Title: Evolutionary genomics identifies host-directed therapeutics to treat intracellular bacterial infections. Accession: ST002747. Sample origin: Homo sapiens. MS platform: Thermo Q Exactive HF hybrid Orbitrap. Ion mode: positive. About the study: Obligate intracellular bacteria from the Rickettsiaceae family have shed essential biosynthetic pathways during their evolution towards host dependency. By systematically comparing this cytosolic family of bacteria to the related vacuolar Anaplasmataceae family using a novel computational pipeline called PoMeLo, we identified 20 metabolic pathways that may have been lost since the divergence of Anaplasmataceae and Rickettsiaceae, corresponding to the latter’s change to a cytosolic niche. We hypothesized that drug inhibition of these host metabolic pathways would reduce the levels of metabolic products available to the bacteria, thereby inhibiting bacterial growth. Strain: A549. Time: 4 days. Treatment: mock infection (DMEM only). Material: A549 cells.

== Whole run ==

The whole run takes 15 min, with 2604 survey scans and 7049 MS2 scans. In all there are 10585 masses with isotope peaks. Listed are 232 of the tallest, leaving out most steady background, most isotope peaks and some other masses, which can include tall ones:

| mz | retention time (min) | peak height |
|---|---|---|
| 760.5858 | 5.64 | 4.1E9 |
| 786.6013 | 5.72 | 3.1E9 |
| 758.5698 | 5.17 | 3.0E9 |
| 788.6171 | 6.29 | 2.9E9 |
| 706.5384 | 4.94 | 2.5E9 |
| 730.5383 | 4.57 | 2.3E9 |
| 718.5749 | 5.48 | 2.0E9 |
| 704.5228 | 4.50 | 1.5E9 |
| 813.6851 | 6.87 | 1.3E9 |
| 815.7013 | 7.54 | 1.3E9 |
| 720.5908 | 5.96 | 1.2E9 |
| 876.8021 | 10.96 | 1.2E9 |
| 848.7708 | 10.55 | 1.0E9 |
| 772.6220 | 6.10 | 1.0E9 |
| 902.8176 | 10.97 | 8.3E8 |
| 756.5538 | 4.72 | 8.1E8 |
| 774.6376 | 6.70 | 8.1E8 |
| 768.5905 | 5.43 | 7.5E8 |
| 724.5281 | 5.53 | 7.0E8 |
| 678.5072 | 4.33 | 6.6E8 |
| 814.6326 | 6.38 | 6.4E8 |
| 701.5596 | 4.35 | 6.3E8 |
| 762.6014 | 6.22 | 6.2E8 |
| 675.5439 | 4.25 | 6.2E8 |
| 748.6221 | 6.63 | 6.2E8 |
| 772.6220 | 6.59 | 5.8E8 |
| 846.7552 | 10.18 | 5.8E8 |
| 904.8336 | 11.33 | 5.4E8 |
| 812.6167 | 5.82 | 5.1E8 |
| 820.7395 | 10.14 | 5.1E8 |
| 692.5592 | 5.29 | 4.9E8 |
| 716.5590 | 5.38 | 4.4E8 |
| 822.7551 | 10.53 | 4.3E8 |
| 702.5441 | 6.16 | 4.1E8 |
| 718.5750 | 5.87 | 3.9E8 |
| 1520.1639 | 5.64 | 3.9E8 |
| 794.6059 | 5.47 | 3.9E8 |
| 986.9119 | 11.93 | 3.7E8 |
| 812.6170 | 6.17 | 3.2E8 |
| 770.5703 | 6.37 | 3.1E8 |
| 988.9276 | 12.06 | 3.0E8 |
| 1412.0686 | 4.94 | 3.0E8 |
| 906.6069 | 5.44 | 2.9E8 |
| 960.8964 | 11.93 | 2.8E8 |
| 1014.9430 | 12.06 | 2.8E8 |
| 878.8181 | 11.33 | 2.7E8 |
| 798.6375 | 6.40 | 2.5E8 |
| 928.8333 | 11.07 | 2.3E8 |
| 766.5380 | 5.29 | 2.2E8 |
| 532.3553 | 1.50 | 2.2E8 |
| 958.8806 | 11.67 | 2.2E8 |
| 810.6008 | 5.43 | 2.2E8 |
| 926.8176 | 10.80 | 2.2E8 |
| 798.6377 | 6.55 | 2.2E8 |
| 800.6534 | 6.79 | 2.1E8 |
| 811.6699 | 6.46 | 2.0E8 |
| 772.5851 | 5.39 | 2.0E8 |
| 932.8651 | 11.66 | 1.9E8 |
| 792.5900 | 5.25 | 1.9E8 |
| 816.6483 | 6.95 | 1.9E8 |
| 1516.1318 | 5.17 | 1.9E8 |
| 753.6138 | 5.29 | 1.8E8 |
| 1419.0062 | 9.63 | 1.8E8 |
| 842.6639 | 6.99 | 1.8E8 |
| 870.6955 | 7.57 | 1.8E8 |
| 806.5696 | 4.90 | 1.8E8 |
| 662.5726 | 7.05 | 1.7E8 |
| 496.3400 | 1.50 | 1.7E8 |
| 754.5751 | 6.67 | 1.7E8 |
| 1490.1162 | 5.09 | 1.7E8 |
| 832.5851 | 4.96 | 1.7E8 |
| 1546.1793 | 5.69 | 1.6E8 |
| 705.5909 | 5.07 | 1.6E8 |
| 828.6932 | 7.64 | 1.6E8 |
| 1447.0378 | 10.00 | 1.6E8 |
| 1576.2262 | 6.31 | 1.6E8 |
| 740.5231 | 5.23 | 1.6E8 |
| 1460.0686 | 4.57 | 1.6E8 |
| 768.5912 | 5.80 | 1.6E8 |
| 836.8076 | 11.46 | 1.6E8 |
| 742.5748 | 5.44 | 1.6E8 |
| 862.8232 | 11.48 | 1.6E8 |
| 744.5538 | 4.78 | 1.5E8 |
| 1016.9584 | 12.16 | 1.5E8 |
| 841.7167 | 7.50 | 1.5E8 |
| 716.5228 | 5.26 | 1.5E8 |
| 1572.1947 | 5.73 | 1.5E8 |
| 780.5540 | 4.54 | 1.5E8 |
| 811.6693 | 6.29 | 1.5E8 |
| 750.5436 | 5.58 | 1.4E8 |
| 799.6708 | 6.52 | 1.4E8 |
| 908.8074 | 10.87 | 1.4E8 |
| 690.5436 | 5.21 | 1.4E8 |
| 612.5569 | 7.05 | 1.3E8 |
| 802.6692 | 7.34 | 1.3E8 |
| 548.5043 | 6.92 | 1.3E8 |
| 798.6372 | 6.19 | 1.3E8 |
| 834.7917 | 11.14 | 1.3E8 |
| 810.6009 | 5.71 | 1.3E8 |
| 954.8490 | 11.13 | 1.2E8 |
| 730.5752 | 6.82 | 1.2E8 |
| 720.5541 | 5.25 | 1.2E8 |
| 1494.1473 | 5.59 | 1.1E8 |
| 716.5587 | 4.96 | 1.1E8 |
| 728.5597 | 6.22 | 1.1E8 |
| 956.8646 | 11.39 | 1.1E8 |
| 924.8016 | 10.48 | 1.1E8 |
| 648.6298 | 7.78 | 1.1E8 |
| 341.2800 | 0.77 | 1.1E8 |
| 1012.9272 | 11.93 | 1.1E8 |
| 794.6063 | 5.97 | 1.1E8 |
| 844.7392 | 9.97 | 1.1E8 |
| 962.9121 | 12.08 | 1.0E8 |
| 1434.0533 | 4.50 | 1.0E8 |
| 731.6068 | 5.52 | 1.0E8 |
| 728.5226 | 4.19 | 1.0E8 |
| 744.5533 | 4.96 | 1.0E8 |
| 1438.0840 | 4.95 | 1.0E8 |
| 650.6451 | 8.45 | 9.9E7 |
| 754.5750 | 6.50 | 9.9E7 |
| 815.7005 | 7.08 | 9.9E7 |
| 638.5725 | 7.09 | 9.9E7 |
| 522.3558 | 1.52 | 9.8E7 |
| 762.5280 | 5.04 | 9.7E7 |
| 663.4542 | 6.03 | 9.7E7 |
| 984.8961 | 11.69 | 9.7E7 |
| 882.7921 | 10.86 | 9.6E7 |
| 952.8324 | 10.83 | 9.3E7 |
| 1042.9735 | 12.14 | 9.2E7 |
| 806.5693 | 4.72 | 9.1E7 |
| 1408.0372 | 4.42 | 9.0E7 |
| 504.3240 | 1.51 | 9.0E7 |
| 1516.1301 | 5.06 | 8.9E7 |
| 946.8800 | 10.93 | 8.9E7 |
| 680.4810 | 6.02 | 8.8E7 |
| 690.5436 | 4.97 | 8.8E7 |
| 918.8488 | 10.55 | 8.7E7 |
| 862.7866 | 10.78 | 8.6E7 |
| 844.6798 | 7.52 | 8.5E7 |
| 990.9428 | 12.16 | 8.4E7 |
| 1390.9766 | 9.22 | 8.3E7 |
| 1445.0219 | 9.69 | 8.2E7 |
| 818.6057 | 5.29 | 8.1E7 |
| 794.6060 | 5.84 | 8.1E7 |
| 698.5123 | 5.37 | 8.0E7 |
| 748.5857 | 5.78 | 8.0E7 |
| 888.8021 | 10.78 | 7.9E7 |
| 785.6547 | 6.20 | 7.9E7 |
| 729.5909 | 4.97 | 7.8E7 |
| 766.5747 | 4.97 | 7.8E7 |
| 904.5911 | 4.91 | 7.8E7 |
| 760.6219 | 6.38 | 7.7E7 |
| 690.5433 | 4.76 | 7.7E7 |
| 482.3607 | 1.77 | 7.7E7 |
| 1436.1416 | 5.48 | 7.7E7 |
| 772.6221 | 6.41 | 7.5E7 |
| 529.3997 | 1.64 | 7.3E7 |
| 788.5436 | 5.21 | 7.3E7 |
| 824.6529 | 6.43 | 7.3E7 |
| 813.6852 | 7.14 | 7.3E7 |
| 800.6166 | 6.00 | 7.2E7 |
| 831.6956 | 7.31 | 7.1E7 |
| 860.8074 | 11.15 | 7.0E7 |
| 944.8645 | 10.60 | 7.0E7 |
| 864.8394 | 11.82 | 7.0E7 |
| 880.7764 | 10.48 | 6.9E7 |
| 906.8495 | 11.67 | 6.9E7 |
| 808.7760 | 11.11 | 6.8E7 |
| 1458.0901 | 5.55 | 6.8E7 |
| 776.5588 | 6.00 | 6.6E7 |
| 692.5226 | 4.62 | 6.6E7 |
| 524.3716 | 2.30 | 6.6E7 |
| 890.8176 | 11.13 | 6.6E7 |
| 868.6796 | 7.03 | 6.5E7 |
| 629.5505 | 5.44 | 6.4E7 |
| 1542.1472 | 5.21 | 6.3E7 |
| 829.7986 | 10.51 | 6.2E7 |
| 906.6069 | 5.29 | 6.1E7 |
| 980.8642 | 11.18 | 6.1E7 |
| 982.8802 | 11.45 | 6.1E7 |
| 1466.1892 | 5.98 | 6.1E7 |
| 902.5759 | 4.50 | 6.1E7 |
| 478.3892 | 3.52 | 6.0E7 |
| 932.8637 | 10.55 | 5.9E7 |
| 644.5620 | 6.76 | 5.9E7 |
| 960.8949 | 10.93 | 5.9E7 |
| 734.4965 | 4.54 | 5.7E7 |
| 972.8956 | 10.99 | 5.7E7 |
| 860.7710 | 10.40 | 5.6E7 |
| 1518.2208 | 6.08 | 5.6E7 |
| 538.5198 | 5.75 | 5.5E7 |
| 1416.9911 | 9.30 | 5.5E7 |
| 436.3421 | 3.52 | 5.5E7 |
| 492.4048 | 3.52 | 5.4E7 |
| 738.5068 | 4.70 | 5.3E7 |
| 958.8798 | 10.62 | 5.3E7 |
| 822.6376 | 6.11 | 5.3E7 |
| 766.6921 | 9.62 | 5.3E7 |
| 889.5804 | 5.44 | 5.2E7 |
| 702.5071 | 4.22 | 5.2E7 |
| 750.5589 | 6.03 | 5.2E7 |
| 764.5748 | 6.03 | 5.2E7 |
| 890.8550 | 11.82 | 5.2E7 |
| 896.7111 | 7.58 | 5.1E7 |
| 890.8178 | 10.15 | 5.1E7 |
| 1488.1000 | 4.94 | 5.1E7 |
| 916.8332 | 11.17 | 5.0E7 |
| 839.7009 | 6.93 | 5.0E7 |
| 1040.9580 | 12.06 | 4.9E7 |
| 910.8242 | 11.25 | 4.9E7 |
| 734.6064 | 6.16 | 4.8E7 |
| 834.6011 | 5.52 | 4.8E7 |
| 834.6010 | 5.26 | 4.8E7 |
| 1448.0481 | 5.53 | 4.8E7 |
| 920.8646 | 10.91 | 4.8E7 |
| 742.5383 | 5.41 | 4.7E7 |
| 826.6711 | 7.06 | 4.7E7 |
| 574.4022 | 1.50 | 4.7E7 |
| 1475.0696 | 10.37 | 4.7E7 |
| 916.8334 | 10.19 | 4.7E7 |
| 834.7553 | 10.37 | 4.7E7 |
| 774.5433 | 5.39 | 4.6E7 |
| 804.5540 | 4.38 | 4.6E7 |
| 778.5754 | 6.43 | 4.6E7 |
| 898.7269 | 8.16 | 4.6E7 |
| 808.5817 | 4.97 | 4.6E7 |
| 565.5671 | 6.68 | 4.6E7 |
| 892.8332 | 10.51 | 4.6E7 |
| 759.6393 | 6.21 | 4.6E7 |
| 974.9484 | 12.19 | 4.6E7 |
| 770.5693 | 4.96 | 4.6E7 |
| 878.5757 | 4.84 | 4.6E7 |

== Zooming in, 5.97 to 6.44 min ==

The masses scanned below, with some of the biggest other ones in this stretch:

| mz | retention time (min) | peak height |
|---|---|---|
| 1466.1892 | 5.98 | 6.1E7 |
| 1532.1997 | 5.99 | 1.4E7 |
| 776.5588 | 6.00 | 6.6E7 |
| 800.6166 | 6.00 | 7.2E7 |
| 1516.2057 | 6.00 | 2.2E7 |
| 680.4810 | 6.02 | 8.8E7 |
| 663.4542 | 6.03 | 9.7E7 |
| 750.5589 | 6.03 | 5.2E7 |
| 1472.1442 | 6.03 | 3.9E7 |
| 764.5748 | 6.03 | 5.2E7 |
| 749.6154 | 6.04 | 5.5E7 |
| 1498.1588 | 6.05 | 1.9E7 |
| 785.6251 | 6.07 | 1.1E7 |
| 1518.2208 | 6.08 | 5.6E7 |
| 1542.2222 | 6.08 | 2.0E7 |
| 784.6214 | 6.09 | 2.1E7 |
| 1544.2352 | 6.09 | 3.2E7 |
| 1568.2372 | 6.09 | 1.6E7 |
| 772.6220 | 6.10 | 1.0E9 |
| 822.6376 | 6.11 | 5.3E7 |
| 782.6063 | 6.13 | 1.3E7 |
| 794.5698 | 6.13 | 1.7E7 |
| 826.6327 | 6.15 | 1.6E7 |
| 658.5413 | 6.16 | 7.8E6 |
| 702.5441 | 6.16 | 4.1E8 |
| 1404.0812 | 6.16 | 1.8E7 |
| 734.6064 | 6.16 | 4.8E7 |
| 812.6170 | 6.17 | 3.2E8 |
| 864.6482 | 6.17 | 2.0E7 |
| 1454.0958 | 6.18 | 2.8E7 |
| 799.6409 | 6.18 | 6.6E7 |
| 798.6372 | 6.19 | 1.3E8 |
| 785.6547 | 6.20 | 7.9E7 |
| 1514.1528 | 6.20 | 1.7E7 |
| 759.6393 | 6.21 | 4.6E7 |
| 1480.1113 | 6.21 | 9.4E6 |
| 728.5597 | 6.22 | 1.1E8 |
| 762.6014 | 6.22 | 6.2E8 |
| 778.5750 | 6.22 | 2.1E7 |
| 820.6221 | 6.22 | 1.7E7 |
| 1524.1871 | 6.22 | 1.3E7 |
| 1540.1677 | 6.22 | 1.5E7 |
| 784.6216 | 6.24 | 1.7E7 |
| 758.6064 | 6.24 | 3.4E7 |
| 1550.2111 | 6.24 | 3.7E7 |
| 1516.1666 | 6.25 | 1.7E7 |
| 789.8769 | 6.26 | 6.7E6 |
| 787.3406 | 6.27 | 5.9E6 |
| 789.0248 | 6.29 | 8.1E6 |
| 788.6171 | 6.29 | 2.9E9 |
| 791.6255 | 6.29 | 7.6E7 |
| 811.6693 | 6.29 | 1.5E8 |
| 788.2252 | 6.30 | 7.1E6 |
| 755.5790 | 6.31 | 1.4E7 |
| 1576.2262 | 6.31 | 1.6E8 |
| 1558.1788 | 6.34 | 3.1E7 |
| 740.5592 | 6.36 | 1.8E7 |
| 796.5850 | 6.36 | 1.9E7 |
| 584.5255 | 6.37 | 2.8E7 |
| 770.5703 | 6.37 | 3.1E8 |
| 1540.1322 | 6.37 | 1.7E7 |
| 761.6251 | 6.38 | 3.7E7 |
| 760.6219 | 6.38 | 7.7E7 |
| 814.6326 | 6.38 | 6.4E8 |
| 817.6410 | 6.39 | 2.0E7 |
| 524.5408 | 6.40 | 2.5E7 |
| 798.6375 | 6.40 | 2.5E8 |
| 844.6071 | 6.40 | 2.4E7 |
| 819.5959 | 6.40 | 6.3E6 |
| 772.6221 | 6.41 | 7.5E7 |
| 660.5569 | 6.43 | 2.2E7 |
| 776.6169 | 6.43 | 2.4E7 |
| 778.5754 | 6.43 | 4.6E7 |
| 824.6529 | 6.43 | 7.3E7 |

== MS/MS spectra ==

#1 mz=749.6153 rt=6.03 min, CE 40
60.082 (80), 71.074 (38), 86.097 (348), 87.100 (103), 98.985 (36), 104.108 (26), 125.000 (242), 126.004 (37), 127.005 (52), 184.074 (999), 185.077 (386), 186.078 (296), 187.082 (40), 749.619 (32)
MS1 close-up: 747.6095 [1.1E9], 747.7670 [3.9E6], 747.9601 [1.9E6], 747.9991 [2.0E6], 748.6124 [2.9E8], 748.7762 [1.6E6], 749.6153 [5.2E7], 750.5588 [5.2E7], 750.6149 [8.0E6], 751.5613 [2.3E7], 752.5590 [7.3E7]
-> By mass alone: 86.097 C5H12N+, 60.082 C3H10N+.

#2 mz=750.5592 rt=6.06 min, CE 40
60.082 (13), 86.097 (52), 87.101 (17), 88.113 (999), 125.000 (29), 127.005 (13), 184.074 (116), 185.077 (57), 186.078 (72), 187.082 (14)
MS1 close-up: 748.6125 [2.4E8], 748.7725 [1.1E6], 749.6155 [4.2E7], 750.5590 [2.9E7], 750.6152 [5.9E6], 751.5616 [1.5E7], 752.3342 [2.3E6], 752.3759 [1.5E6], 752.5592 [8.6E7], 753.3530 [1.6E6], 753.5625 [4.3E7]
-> By mass alone: 88.113 C5H14N+, 86.097 C5H12N+.

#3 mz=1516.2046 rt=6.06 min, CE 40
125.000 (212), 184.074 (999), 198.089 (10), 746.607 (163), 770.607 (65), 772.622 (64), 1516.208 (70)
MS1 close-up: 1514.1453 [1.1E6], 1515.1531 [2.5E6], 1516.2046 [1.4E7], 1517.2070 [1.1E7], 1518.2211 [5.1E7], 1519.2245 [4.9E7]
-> Tentative composition C86H169N2O14P2+.
Peak formulas, by exact mass:
  m/z 1516.208 C86H169N2O14P2+ precursor
  m/z 125.000 C2H6O4P+

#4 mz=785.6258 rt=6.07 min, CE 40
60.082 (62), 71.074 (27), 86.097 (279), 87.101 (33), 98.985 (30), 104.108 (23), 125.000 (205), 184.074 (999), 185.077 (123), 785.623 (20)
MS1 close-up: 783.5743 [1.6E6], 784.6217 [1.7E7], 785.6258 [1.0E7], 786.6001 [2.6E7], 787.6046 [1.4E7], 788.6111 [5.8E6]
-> Tentative composition C45H87NO7P+.

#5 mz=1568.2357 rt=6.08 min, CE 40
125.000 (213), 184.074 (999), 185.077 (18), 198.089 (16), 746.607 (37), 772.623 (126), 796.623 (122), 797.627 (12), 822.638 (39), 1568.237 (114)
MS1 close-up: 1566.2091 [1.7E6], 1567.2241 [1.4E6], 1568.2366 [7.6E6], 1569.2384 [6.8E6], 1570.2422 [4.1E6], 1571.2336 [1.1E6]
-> Tentative composition C90H173N2O14P2+.
Peak formulas, by exact mass:
  m/z 1568.237 C90H173N2O14P2+ precursor
  m/z 184.074 C5H15NO4P+
  m/z 125.000 C2H6O4P+

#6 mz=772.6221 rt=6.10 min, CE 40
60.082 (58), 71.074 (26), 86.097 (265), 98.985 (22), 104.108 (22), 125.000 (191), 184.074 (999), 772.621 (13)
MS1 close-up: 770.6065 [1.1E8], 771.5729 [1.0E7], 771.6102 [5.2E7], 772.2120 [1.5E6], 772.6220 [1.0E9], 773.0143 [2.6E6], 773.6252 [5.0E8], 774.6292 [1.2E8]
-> [M+H]+ of PC O-36:2, C44H86NO7P (rule-based lipid annotation).
Peak formulas, by exact mass:
  m/z 772.621 C44H87NO7P+ precursor
  m/z 184.074 C5H15NO4P+
  m/z 125.000 C2H6O4P+
  m/z 86.097 C5H12N+
  m/z 60.082 C3H10N+

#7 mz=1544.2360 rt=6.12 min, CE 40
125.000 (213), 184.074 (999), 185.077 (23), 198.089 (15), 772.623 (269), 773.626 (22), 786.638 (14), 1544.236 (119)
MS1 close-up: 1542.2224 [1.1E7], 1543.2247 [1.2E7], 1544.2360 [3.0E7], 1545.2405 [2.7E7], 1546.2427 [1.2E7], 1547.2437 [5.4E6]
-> Appears at about the same time as scan 6, and together they fit one molecule, C44H86NO7P, as [M+H]+ there and [2M+H]+ here. Lipid PC O-36:2 (C44H86NO7P, [2M+H]+); chains and positions are not fixed. This ion alone may not settle the call. Confidence 0.92.
Peak formulas, by exact mass:
  m/z 1544.236 C88H173N2O14P2+ precursor
  m/z 184.074 C5H15NO4P+
  m/z 125.000 C2H6O4P+

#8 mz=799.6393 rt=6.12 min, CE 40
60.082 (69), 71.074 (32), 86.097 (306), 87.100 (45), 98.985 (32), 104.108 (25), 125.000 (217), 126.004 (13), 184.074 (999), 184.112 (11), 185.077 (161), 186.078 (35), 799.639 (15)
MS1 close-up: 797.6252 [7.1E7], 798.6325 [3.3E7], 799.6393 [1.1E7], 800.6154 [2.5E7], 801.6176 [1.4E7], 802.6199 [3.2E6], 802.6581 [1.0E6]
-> Likely the lipid PC O-38:3 (C46H88NO7P, [M+H]+). The selected precursor is its M+1 isotope peak. Confidence 0.87.

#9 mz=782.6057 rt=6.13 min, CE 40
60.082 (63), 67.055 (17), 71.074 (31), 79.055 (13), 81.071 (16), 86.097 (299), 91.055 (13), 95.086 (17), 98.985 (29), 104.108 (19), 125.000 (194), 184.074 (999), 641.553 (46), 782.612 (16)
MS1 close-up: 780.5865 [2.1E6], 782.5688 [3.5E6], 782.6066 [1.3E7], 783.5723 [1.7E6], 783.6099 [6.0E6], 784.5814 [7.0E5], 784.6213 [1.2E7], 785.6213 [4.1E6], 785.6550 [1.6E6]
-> Tentative composition C45H85NO7P+. Confidence 0.61.
Peak formulas, by exact mass:
  m/z 782.612 C45H85NO7P+ precursor
  m/z 641.553 C42H73O4+
  m/z 184.074 C5H15NO4P+
  m/z 125.000 C2H6O4P+
  m/z 86.097 C5H12N+
  m/z 60.082 C3H10N+

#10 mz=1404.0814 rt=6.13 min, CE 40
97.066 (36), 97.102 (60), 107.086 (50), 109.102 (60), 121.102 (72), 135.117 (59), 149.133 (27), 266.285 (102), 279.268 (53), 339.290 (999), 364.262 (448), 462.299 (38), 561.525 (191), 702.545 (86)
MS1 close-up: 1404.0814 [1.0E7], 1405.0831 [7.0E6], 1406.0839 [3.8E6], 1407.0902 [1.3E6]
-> Ion formula C78H153N2O14P2+; adduct and structure open. This ion alone may not settle the call.

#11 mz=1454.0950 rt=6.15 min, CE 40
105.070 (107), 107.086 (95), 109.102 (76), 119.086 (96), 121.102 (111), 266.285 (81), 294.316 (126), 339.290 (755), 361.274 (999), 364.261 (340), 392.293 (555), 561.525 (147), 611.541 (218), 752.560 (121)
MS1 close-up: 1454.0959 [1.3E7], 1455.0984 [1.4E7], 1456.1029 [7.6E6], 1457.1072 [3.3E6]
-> By mass alone: 121.102 C9H13+, 119.086 C9H11+, 109.102 C8H13+, 107.086 C8H11+, 105.070 C8H9+.

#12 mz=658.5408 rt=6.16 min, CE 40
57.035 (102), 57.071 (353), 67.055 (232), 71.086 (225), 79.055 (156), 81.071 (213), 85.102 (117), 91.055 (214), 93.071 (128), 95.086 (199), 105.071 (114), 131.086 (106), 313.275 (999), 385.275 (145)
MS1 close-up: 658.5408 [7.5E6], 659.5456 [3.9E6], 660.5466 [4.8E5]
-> Ion formula C41H72NO5+; adduct and structure open. Confidence 1.00.
Peak formulas, by exact mass:
  m/z 131.086 C10H11+
  m/z 105.071 C8H9+
  m/z 95.086 C7H11+
  m/z 93.071 C7H9+
  m/z 91.055 C7H7+
  m/z 85.102 C6H13+
  m/z 81.071 C6H9+
  m/z 79.055 C6H7+
  m/z 71.086 C5H11+
  m/z 67.055 C5H7+
  m/z 57.071 C4H9+
  m/z 57.035 C3H5O+

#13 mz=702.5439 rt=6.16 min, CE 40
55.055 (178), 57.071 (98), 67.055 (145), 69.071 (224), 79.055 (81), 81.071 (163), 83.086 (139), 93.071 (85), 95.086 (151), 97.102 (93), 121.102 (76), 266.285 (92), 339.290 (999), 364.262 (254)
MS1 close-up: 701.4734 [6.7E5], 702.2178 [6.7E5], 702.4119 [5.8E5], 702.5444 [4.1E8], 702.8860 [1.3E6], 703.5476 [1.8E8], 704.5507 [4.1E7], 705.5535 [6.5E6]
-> Ion formula C39H77NO7P+; adduct and structure open.

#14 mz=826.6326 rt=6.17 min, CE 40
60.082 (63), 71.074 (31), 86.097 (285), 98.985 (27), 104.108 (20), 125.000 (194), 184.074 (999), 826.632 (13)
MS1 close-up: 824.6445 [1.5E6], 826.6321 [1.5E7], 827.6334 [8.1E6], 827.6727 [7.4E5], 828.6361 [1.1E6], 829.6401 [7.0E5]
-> Tentative composition C47H89NO8P+. Confidence 0.87. Class: Glycerophospholipids.
Peak formulas, by exact mass:
  m/z 826.632 C47H89NO8P+ precursor
  m/z 184.074 C5H15NO4P+
  m/z 125.000 C2H6O4P+
  m/z 86.097 C5H12N+
  m/z 60.082 C3H10N+

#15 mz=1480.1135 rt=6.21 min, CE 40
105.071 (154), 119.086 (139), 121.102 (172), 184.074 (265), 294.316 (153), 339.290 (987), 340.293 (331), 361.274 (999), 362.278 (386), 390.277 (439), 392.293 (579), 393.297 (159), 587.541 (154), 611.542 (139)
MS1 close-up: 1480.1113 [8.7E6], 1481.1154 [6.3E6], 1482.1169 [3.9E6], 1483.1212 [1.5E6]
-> Tentative composition C84H157N2O14P2+. This ion alone may not settle the call.

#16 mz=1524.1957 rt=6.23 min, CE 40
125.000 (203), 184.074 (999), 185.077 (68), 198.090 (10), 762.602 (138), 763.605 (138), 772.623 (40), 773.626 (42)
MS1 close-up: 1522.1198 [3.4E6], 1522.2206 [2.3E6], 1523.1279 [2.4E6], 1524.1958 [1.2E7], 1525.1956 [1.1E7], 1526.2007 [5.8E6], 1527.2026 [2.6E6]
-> Likely the lipid PC 34:0 (C42H84NO8P, [2M+H]+). This ion alone may not settle the call. Confidence 0.85.
Peak formulas, by exact mass:
  m/z 184.074 C5H15NO4P+
  m/z 125.000 C2H6O4P+

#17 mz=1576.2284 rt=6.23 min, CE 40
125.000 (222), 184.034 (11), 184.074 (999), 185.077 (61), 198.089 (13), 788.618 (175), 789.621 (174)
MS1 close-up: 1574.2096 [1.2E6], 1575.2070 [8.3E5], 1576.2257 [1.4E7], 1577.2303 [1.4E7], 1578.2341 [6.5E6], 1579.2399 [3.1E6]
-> Likely the lipid PC 36:1 (C44H86NO8P, [2M+H]+). This ion alone may not settle the call. Confidence 0.90.
Peak formulas, by exact mass:
  m/z 184.074 C5H15NO4P+
  m/z 125.000 C2H6O4P+

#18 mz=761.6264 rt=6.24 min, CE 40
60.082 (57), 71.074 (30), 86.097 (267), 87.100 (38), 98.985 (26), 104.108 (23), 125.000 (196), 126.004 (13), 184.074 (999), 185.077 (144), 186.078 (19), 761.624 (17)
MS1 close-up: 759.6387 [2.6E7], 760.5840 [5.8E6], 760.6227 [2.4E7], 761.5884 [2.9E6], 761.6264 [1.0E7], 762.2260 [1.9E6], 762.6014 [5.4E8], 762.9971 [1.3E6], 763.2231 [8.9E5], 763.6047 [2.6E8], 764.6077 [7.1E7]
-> Likely the lipid PC O-35:1 (C43H86NO7P, [M+H]+). The selected precursor is its M+1 isotope peak. Confidence 0.84.

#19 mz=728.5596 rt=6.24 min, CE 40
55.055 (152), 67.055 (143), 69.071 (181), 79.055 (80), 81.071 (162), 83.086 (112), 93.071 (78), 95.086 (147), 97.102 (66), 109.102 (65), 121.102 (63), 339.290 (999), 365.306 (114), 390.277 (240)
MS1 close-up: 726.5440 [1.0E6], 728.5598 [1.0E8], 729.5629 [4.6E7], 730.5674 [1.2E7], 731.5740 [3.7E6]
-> Ion formula C41H79NO7P+; adduct and structure open.

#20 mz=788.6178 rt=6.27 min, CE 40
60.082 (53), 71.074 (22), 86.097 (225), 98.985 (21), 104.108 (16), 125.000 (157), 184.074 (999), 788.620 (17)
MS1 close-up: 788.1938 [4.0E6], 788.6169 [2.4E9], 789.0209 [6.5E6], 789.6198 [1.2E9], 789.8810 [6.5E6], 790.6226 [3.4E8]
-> Elutes with scan 17, and the two masses fit one molecule, C44H86NO8P, as [2M+H]+ there and [M+H]+ here. [M+H]+ of PC 36:1, C44H86NO8P (rule-based lipid annotation). Sum composition; the individual chains are not resolved.
Peak formulas, by exact mass:
  m/z 788.620 C44H87NO8P+ precursor
  m/z 184.074 C5H15NO4P+
  m/z 125.000 C2H6O4P+
  m/z 86.097 C5H12N+
  m/z 60.082 C3H10N+

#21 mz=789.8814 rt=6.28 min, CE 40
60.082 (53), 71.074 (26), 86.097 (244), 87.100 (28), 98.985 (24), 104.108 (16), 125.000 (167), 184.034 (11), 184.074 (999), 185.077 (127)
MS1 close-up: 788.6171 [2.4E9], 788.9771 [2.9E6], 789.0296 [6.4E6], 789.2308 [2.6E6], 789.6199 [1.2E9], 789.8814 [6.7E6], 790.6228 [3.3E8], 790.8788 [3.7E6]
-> By mass alone: 86.097 C5H12N+, 60.082 C3H10N+. The spectrum may be mixed.

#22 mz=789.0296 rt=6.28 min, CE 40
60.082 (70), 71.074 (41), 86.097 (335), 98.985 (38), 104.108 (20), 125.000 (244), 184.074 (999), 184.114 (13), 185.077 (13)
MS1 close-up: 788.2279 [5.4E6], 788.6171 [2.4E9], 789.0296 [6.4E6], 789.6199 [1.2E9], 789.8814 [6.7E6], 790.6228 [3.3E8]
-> By mass alone: 86.097 C5H12N+, 60.082 C3H10N+. The spectrum may be mixed.

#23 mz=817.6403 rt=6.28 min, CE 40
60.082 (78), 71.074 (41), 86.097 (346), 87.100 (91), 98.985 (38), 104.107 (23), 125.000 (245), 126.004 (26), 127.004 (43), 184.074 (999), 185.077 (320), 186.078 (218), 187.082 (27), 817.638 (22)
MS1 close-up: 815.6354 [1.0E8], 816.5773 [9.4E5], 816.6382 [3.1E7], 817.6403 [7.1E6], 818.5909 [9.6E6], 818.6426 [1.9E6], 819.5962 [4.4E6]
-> By mass alone: 86.097 C5H12N+, 60.082 C3H10N+.

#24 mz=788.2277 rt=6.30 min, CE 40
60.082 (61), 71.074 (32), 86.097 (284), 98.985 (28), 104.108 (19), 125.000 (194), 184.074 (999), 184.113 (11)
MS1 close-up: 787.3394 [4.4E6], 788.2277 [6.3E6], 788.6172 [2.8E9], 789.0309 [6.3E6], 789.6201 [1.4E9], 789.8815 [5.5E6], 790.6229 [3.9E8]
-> By mass alone: 86.097 C5H12N+, 60.082 C3H10N+. The spectrum may be mixed.

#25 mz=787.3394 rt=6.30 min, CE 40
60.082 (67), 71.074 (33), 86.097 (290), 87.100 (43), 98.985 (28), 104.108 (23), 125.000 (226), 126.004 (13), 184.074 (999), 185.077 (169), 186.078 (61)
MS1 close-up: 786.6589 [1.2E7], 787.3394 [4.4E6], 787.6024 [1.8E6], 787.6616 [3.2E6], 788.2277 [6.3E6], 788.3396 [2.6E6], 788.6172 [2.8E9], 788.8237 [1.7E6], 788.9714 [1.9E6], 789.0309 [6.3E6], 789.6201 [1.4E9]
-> By mass alone: 86.097 C5H12N+, 60.082 C3H10N+. The spectrum may be mixed.

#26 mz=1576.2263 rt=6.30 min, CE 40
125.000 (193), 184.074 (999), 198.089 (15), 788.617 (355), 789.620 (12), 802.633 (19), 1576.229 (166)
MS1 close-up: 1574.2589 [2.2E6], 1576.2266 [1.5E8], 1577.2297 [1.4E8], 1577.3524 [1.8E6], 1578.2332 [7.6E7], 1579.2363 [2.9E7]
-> Likely the lipid PC 36:1 (C44H86NO8P, [2M+H]+). This ion alone may not settle the call. Confidence 0.87.
Peak formulas, by exact mass:
  m/z 1576.229 C88H173N2O16P2+ precursor
  m/z 125.000 C2H6O4P+

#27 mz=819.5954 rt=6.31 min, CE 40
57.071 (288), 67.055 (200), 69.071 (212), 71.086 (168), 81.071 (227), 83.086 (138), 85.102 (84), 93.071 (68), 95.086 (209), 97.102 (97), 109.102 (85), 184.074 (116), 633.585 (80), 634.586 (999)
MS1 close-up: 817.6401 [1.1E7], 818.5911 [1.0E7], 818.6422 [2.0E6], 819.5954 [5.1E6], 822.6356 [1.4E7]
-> Lipid PS 38:1 (C44H84NO10P, [M+H]+); chains and positions are not fixed. The selected precursor is its M+1 isotope peak. Confidence 0.92.

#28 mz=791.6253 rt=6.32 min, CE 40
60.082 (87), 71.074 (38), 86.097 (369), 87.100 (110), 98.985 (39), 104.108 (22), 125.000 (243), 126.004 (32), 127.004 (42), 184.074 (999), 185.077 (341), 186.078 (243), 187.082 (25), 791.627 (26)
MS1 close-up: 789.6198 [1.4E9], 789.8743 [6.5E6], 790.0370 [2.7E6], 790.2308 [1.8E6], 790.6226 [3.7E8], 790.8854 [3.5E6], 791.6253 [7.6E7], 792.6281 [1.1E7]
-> By mass alone: 86.097 C5H12N+, 60.082 C3H10N+.

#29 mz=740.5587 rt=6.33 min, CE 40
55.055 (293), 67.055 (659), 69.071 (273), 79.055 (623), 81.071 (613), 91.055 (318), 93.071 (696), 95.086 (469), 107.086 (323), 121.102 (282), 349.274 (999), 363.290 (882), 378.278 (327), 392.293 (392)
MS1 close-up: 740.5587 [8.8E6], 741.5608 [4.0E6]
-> Ion formula C42H79NO7P+; adduct and structure open. Confidence 0.99.
Peak formulas, by exact mass:
  m/z 392.293 C24H40O4+•
  m/z 121.102 C9H13+
  m/z 107.086 C8H11+
  m/z 95.086 C7H11+
  m/z 93.071 C7H9+
  m/z 91.055 C7H7+
  m/z 81.071 C6H9+
  m/z 79.055 C6H7+
  m/z 69.071 C5H9+
  m/z 67.055 C5H7+
  m/z 55.055 C4H7+

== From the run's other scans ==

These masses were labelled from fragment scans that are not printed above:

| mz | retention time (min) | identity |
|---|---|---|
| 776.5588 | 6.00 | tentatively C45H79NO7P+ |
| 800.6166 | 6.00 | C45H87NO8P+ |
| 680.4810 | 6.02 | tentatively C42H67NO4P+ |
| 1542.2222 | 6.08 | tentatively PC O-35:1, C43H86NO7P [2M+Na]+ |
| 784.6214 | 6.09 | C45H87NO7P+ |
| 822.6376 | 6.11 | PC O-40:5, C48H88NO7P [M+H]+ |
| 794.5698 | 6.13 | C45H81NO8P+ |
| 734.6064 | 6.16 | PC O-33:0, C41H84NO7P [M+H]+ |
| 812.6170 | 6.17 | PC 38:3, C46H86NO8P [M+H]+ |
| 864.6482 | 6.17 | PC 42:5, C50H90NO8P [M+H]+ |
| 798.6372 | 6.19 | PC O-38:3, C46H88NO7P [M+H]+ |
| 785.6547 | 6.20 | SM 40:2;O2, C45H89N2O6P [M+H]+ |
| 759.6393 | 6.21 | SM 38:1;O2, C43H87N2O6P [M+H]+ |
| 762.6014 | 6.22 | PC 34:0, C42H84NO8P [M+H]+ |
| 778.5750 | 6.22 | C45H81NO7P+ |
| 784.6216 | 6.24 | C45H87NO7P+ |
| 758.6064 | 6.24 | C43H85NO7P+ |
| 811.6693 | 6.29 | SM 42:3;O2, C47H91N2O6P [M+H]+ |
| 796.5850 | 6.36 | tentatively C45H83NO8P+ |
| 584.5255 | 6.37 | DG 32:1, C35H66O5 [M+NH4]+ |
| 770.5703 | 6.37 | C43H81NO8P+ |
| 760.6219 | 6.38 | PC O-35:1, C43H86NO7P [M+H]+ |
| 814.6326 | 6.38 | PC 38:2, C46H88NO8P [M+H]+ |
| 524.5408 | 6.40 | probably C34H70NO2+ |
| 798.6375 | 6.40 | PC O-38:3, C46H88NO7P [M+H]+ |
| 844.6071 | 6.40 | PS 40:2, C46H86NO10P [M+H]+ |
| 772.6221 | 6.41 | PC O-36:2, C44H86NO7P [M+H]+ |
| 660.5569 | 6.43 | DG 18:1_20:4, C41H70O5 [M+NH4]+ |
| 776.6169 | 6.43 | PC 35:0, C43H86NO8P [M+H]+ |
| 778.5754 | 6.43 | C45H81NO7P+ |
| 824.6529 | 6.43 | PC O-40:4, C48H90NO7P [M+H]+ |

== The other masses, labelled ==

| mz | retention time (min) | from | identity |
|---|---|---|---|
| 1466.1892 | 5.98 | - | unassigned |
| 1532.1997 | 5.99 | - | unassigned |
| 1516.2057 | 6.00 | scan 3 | tentatively C86H169N2O14P2+ |
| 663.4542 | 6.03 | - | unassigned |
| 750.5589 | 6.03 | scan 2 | unassigned |
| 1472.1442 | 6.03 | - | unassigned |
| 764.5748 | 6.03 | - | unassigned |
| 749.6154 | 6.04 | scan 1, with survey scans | probably an isotope peak of 746.6064 |
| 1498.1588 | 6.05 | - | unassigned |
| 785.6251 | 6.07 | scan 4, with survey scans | probably an isotope peak of 784.6214 |
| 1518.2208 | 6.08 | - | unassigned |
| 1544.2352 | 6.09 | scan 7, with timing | probably [2M+H]+ of the molecule that gives 772.6220 (PC O-36:2) |
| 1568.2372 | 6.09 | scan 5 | tentatively C90H173N2O14P2+ |
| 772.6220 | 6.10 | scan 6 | PC O-36:2, C44H86NO7P [M+H]+ |
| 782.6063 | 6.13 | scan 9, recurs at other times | tentatively C45H85NO7P+ (perhaps background, or a peak's tail) |
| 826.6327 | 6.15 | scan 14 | tentatively C47H89NO8P+ |
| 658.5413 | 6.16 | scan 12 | C41H72NO5+ |
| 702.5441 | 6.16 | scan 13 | probably C39H77NO7P+ |
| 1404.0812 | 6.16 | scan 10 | probably C78H153N2O14P2+ |
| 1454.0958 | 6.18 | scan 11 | unassigned |
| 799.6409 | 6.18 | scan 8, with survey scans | probably an isotope peak of 798.6372 |
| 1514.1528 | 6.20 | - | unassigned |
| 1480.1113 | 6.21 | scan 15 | tentatively C84H157N2O14P2+ |
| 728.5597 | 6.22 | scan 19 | probably C41H79NO7P+ |
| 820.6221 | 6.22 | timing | probably [M+Na]+ of the molecule that gives 798.6372 (PC O-38:3) |
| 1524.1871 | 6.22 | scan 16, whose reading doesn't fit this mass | unassigned |
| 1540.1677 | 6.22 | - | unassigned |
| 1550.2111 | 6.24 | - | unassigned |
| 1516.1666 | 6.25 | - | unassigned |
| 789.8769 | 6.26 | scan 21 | unassigned |
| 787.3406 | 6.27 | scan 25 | unassigned |
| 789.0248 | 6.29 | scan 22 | unassigned |
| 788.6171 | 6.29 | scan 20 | PC 36:1, C44H86NO8P [M+H]+ |
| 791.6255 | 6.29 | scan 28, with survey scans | probably an isotope peak of 788.6171 |
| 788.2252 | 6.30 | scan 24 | unassigned |
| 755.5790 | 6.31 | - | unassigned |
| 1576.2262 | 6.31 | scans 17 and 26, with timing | probably [2M+H]+ of the molecule that gives 788.6171 (PC 36:1) |
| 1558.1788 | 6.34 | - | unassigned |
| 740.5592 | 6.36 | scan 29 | C42H79NO7P+ |
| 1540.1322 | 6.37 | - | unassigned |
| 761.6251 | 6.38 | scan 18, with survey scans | probably an isotope peak of 760.6219 |
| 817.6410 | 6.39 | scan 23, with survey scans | probably an isotope peak of 814.6326 |
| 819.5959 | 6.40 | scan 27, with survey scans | probably an isotope peak of 818.5914 |

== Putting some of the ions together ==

- At 6.10 min, 2 masses probably come from one molecule, PC O-36:2 (C44H86NO7P): 772.6220 [M+H]+ and 1544.2352 [2M+H]+.
- At 6.19 min, 2 masses probably come from one molecule, PC O-38:3 (C46H88NO7P): 798.6372 [M+H]+ and 820.6221 [M+Na]+.
- At 6.29 min, 2 masses probably come from one molecule, PC 36:1 (C44H86NO8P): 788.6171 [M+H]+ and 1576.2262 [2M+H]+.